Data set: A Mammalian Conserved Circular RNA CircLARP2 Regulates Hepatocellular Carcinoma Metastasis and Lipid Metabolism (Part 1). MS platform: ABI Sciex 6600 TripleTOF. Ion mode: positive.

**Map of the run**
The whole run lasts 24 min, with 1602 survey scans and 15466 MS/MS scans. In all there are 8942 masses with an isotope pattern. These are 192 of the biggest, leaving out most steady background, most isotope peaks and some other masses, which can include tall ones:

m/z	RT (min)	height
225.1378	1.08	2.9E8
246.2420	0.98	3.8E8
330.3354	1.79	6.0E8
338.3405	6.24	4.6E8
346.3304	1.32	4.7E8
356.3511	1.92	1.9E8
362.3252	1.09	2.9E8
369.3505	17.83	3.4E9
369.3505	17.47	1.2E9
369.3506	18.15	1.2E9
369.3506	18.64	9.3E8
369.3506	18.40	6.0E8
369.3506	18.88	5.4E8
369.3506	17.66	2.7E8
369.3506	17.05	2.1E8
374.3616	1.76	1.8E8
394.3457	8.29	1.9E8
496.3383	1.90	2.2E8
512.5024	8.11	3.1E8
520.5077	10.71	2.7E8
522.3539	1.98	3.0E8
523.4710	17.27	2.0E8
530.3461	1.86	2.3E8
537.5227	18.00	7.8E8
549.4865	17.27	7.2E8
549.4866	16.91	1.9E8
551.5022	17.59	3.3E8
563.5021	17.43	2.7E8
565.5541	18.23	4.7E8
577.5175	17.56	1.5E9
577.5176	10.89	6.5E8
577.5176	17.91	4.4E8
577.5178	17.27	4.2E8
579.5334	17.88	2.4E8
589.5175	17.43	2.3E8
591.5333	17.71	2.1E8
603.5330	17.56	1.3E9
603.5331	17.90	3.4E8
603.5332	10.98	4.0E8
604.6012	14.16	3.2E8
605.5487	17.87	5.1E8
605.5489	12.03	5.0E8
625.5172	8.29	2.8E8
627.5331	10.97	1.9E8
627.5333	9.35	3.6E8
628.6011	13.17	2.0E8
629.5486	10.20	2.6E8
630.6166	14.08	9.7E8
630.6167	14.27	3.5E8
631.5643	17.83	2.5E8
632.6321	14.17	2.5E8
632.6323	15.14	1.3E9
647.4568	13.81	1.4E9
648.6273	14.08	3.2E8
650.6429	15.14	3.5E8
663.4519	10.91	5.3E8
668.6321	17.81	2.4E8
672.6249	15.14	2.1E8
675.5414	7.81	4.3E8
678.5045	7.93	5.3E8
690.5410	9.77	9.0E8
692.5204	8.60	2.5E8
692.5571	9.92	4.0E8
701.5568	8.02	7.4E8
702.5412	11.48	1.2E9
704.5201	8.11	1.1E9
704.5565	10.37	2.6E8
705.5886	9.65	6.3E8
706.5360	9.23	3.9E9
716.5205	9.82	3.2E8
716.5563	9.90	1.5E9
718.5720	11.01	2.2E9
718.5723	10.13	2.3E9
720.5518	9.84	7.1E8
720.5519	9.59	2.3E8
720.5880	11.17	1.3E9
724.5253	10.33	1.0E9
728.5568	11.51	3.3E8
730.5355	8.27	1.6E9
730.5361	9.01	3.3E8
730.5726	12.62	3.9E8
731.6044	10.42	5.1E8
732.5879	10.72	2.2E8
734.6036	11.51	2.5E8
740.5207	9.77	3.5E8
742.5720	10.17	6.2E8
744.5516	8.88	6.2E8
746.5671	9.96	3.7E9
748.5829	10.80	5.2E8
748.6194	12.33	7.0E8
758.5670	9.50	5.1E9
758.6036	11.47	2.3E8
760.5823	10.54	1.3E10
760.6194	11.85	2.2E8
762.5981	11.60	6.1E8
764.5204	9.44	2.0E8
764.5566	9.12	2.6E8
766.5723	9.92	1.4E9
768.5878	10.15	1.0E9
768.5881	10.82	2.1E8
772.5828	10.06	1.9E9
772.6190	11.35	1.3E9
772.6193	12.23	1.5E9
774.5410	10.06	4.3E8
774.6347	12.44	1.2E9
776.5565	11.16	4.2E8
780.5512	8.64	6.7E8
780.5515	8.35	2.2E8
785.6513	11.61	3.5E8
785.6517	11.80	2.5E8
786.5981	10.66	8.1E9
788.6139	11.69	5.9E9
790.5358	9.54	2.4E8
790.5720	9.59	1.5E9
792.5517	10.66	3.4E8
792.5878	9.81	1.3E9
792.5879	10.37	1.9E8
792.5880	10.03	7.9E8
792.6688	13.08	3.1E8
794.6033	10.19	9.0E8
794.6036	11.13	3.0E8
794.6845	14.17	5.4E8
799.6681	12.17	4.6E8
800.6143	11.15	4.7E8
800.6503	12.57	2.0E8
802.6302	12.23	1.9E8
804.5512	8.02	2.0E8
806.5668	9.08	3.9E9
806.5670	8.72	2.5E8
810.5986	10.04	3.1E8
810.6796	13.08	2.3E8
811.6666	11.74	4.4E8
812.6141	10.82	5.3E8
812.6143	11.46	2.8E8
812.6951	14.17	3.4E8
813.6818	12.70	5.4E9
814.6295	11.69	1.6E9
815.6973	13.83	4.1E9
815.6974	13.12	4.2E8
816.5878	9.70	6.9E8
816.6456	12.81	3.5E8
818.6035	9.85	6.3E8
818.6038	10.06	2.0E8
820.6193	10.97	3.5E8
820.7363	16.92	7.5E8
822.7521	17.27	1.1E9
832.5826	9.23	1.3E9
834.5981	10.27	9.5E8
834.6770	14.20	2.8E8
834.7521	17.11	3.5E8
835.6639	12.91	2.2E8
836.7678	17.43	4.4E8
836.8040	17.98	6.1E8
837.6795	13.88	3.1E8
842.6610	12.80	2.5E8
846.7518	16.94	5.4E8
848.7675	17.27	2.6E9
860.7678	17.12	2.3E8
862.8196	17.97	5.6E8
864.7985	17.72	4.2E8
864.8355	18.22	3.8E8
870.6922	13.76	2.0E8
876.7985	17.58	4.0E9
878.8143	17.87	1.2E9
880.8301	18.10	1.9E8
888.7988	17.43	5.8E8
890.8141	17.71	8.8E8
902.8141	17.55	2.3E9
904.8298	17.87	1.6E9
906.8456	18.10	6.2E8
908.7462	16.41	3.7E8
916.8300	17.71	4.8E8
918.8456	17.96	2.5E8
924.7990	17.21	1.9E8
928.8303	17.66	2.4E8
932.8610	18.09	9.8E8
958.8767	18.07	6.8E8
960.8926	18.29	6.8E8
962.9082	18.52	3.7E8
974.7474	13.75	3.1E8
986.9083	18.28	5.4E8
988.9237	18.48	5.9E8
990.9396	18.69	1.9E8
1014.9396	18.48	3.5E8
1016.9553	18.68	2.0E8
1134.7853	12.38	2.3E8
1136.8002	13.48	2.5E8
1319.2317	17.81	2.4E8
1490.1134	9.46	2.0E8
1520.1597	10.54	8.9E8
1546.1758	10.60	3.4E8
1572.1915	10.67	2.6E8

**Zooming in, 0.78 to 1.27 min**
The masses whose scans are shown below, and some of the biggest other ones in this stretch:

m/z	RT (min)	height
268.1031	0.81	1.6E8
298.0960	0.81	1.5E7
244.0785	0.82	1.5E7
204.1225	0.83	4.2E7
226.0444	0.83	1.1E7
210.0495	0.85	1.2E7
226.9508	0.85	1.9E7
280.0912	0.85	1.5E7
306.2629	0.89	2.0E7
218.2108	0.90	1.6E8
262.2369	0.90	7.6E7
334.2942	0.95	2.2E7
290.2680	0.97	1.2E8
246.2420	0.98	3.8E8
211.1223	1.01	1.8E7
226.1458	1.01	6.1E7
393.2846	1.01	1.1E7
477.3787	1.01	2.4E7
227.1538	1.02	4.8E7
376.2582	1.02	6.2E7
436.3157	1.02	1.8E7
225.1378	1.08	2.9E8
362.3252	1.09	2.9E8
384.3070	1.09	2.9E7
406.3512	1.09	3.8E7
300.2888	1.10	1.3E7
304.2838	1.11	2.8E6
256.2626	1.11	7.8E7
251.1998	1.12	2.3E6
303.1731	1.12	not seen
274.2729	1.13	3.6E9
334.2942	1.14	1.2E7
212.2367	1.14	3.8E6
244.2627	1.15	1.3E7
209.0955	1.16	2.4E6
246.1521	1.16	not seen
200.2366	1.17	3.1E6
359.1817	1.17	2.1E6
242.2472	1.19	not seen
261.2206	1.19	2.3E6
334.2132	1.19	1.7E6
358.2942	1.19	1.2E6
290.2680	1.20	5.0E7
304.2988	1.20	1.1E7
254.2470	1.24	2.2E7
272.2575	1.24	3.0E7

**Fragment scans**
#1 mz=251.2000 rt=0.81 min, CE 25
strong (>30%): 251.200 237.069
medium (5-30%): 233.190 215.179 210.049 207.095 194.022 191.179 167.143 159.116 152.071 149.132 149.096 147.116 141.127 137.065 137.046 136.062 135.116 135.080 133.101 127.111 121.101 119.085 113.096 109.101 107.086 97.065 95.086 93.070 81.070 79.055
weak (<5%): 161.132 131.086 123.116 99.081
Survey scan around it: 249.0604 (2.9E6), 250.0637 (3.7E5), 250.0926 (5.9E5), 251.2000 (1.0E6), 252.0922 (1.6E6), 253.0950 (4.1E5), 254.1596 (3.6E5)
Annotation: Ion formula C16H27O2+; adduct and structure open.
Fragment ions: 79.055 C6H7+; 81.070 C6H9+; 93.070 C7H9+; 95.086 C7H11+; 97.065 C6H9O+; 99.081 C6H11O+; 107.086 C8H11+; 109.101 C8H13+; 113.096 C7H13O+; 119.085 C9H11+; 121.101 C9H13+; 123.116 C9H15+; 127.111 C8H15O+; 131.086 C10H11+; 133.101 C10H13+; 135.080 C9H11O+; 135.116 C10H15+; 141.127 C9H17O+; 147.116 C11H15+; 149.096 C10H13O+; 149.132 C11H17+; 161.132 C12H17+ (C4H10O2 lost); 167.143 C11H19O+ (C5H8O lost); 191.179 C14H23+ (C2H4O2 lost); 215.179 C16H23+ (2 H2O lost); 233.190 C16H25O+ (H2O lost); 251.200 C16H27O2+ (precursor)

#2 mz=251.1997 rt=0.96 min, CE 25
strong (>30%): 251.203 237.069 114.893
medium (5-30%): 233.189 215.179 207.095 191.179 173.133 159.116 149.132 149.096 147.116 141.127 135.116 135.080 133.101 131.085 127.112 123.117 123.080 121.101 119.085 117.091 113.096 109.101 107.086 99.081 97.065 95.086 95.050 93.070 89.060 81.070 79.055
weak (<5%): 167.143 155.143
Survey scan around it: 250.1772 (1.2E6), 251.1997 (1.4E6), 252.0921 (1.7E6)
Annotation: Precursor loses H2O to 233.189, 2 H2O to 215.179, C2H4O2 to 191.179. Fragments with one fitting formula: 167.143 C11H19O+, 155.143 C10H19O+, 149.132 C11H17+, 149.096 C10H13O+, 147.116 C11H15+, 141.127 C9H17O+, 135.116 C10H15+, 135.080 C9H11O+, 133.101 C10H13+, 127.112 C8H15O+, 123.117 C9H15+, 123.080 C8H11O+, 121.101 C9H13+, 119.085 C9H11+, 117.091 C6H13O2+, 113.096 C7H13O+, 109.101 C8H13+, 107.086 C8H11+, 99.081 C6H11O+, 97.065 C6H9O+, 95.086 C7H11+, 95.050 C6H7O+, 93.070 C7H9+, 89.060 C4H9O2+, 81.070 C6H9+, 79.055 C6H7+. Commonly read as 89.060 (polyethylene glycol unit), though other structures fit.

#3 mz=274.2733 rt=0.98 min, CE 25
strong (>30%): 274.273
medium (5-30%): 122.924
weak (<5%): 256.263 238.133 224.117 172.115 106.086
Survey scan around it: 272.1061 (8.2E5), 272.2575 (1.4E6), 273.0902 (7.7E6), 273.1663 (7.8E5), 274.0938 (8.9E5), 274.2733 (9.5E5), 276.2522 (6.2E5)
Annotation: Best ion formula, uncertain: C16H36NO2+.

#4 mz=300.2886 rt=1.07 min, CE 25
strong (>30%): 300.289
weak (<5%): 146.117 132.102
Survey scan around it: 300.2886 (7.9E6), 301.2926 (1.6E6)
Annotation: Ion formula C18H38NO2+; adduct and structure open.
Fragment ions: 132.102 C6H14NO2+; 146.117 C7H16NO2+; 300.289 C18H38NO2+ (precursor)

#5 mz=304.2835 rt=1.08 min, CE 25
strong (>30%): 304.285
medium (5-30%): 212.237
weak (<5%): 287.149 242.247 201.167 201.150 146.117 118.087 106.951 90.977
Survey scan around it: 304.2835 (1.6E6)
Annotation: Best ion formula, uncertain: C17H38NO3+.
Fragment ions: 118.087 C5H12NO2+; 146.117 C7H16NO2+; 212.237 C14H30N+ (C3H8O3 lost); 242.247 C15H32NO+ (C2H6O2 lost); 304.285 C17H38NO3+ (precursor)

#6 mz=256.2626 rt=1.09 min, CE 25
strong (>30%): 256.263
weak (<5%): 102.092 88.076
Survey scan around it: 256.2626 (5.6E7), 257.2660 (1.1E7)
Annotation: Likely formula C16H33NO ([M+H]+, ion C16H34NO+).
Fragment ions: 88.076 C4H10NO+; 102.092 C5H12NO+; 256.263 C16H34NO+ (precursor)
Structure candidates for C16H33NO [M+H]+, most likely first: Palmitamide, CCCCCCCCCCCCCCCC(N)=O 26%; N-methylpentadecanamide, CCCCCCCCCCCCCCC(=O)NC 4%; N-tetradecylacetamide, CCCCCCCCCCCCCCNC(C)=O 4%; not listed 66%

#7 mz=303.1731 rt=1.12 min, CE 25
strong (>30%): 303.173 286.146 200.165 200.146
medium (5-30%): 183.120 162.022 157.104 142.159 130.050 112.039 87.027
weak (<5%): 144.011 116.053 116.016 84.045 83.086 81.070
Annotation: Likely 2-[(2-octyl-1,3-thiazolidine-4-carbonyl)amino]acetic acid, CCCCCCCCC1NC(C(=O)NCC(=O)O)CS1 or a close isomer (C14H26N2O3S, [M+H]+). Class: Carboxylic acids and derivatives.
Fragment ions: 81.070 C6H9+; 83.086 C6H11+; 84.045 C4H6NO+; 87.027 C4H7S+; 112.039 C5H6NO2+; 116.016 C4H6NOS+; 116.053 C5H10NS+; 130.050 C5H8NO3+; 142.159 C9H20N+; 144.011 C5H6NO2S+; 157.104 C9H17S+; 162.022 C5H8NO3S+; 183.120 C11H19S+; 200.146 C11H22NS+; 200.165 C11H22NO2+; 286.146 C14H24NO3S+ (NH3 lost); 303.173 C14H27N2O3S+ (precursor)

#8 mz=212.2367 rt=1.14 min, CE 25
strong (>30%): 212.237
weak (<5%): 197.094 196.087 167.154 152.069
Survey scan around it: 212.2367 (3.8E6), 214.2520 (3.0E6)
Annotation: Ion formula C14H30N+; adduct and structure open. May be an in-source fragment.

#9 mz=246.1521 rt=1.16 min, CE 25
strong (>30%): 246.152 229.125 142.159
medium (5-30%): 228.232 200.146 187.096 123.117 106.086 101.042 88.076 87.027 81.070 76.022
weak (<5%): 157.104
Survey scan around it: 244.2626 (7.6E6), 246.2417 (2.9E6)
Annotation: [M+H]+ of C12H23NO2S; best candidate, uncertain: 2-octyl-1,3-thiazolidine-4-carboxylic acid, CCCCCCCCC1NC(C(=O)O)CS1. Class: Carboxylic acids and derivatives.
Fragment ions: 76.022 C2H6NS+; 81.070 C6H9+; 87.027 C4H7S+; 88.076 C4H10NO+; 101.042 C5H9S+; 106.086 C4H12NO2+; 123.117 C9H15+; 142.159 C9H20N+; 157.104 C9H17S+ (C3H7NO2 lost); 200.146 C11H22NS+ (CH2O2 lost); 229.125 C12H21O2S+ (NH3 lost); 246.152 C12H24NO2S+ (precursor)
Structure candidates for C12H23NO2S [M+H]+, most likely first: 2-octyl-1,3-thiazolidine-4-carboxylic acid, CCCCCCCCC1NC(C(=O)O)CS1 69%; not listed 31%

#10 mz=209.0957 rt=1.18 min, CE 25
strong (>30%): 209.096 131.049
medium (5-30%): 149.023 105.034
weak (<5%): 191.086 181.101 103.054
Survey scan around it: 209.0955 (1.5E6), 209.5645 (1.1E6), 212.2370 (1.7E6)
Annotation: Chalcone, O=C(C=Cc1ccccc1)c1ccccc1; C15H12O, [M+H]+. No standard was run.
Fragment ions: 103.054 C8H7+ from *C=Cc1ccccc1; 105.034 C7H5O+ benzoyl; 131.049 C9H7O+ (C6H6 lost); 181.101 C14H13+ (CO lost); 191.086 C15H11+ (H2O lost); 209.096 C15H13O+ (precursor)
Structure candidates for C15H12O [M+H]+, most likely first: Chalcone, O=C(C=Cc1ccccc1)c1ccccc1 98%; not listed 2%

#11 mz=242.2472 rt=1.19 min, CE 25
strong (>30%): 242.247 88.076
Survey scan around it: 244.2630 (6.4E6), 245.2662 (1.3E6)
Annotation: Ion formula C15H32NO+; adduct and structure open. May be an in-source fragment.
Fragment ions: 88.076 C4H10NO+; 242.247 C15H32NO+ (precursor)

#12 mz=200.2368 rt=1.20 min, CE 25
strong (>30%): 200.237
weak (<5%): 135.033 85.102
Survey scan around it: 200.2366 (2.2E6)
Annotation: Ion formula C13H30N+; adduct and structure open. A better scan would help confirm this.
Fragment ions: 85.102 C6H13+; 200.237 C13H30N+ (precursor)

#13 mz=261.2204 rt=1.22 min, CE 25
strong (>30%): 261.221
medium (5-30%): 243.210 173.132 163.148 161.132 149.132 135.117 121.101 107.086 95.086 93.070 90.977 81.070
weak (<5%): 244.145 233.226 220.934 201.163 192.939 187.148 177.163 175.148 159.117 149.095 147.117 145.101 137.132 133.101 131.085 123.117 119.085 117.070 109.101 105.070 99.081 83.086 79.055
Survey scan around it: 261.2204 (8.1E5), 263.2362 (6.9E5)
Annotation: Ion formula C18H29O+; adduct and structure open. May be an in-source fragment.
Fragment ions: 79.055 C6H7+; 81.070 C6H9+; 83.086 C6H11+; 93.070 C7H9+; 95.086 C7H11+; 99.081 C6H11O+; 105.070 C8H9+; 107.086 C8H11+; 109.101 C8H13+; 117.070 C9H9+; 119.085 C9H11+; 121.101 C9H13+; 123.117 C9H15+; 131.085 C10H11+; 133.101 C10H13+; 135.117 C10H15+; 137.132 C10H17+; 145.101 C11H13+; 147.117 C11H15+; 149.095 C10H13O+; 149.132 C11H17+; 159.117 C12H15+; 161.132 C12H17+; 163.148 C12H19+ (C6H10O lost); 173.132 C13H17+ (C5H12O lost); 175.148 C13H19+ (C5H10O lost); 177.163 C13H21+ (C5H8O lost); 187.148 C14H19+ (C4H10O lost); 201.163 C15H21+ (C3H8O lost); 233.226 C17H29+ (CO lost); 243.210 C18H27+ (H2O lost); 261.221 C18H29O+ (precursor)

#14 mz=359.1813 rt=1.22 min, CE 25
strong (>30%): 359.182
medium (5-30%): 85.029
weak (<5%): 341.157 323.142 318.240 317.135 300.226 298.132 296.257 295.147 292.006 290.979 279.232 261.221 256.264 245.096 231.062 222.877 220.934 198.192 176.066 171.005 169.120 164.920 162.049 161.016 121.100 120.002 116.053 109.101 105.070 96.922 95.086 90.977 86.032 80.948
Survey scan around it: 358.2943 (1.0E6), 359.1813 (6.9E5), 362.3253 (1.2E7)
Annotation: Best ion formula, uncertain: C19H28NaO5+. A better scan would help confirm this.

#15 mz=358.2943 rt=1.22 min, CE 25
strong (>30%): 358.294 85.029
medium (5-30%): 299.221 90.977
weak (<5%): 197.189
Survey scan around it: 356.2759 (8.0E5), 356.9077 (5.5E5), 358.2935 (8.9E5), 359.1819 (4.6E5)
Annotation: acylcarnitine; CAR 13:0; C20H39NO4; [M+H]+.
Fragment ions: 85.029 C4H5O2+; 197.189 C13H25O+; 358.294 C20H40NO4+ (precursor)

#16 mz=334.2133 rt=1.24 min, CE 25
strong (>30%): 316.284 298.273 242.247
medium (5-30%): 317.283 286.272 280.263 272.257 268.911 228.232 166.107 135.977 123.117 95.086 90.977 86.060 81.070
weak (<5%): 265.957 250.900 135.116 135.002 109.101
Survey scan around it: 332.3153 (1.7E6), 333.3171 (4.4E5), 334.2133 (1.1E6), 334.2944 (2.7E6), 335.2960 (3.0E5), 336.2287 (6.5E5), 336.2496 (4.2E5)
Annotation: Best ion formula, uncertain: C18H33KNO2+. This ion alone may not settle the call. The spectrum may be mixed.

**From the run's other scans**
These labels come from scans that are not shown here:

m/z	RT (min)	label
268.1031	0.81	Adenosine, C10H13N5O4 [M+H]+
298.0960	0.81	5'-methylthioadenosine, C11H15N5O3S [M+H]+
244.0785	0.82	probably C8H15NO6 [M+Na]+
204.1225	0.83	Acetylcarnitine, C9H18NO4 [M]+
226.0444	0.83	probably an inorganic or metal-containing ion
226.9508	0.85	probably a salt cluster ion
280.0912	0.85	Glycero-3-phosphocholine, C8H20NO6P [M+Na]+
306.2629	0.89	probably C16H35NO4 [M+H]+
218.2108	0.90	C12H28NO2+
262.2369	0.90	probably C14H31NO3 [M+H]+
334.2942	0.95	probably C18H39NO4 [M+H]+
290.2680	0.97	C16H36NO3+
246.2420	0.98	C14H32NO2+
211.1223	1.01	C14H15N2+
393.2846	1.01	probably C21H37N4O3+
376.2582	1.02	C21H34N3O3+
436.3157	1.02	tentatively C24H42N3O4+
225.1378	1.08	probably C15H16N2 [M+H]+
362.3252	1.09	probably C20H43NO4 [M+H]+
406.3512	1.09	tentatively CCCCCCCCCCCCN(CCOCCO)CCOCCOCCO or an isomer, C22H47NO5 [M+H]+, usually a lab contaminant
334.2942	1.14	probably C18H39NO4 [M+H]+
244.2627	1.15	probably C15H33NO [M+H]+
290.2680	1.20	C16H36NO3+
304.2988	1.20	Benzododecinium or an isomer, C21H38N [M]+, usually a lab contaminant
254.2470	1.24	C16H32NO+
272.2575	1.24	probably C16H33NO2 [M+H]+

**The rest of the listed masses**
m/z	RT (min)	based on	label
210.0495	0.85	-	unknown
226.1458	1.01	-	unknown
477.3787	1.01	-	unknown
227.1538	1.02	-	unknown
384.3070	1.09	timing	probably [M+Na]+ of the molecule that gives 362.3252 (C20H43NO4)
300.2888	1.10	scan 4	C18H38NO2+
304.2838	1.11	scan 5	tentatively C17H38NO3+
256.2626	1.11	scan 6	probably C16H33NO [M+H]+
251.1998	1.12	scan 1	C16H27O2+
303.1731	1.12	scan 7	likely 2-[(2-octyl-1,3-thiazolidine-4-carbonyl)amino]acetic acid or an isomer, C14H26N2O3S [M+H]+ (not in the survey scan, so doubtful)
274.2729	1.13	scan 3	tentatively C16H36NO2+
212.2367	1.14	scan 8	probably C14H30N+
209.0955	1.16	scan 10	Chalcone, C15H12O [M+H]+
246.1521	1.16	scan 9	tentatively 2-octyl-1,3-thiazolidine-4-carboxylic acid, C12H23NO2S [M+H]+ (not in the survey scan, so doubtful)
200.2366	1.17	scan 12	probably C13H30N+
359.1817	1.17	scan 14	tentatively C19H28NaO5+
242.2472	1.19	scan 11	C15H32NO+ (not in the survey scan, so doubtful)
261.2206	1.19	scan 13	C18H29O+
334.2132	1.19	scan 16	tentatively C18H33KNO2+ (the spectrum may be mixed)
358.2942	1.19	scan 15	CAR 13:0, C20H39NO4 [M+H]+

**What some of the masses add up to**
- At 1.09 min, 2 masses probably come from one molecule, C20H43NO4: 362.3252 [M+H]+ and 384.3070 [M+Na]+.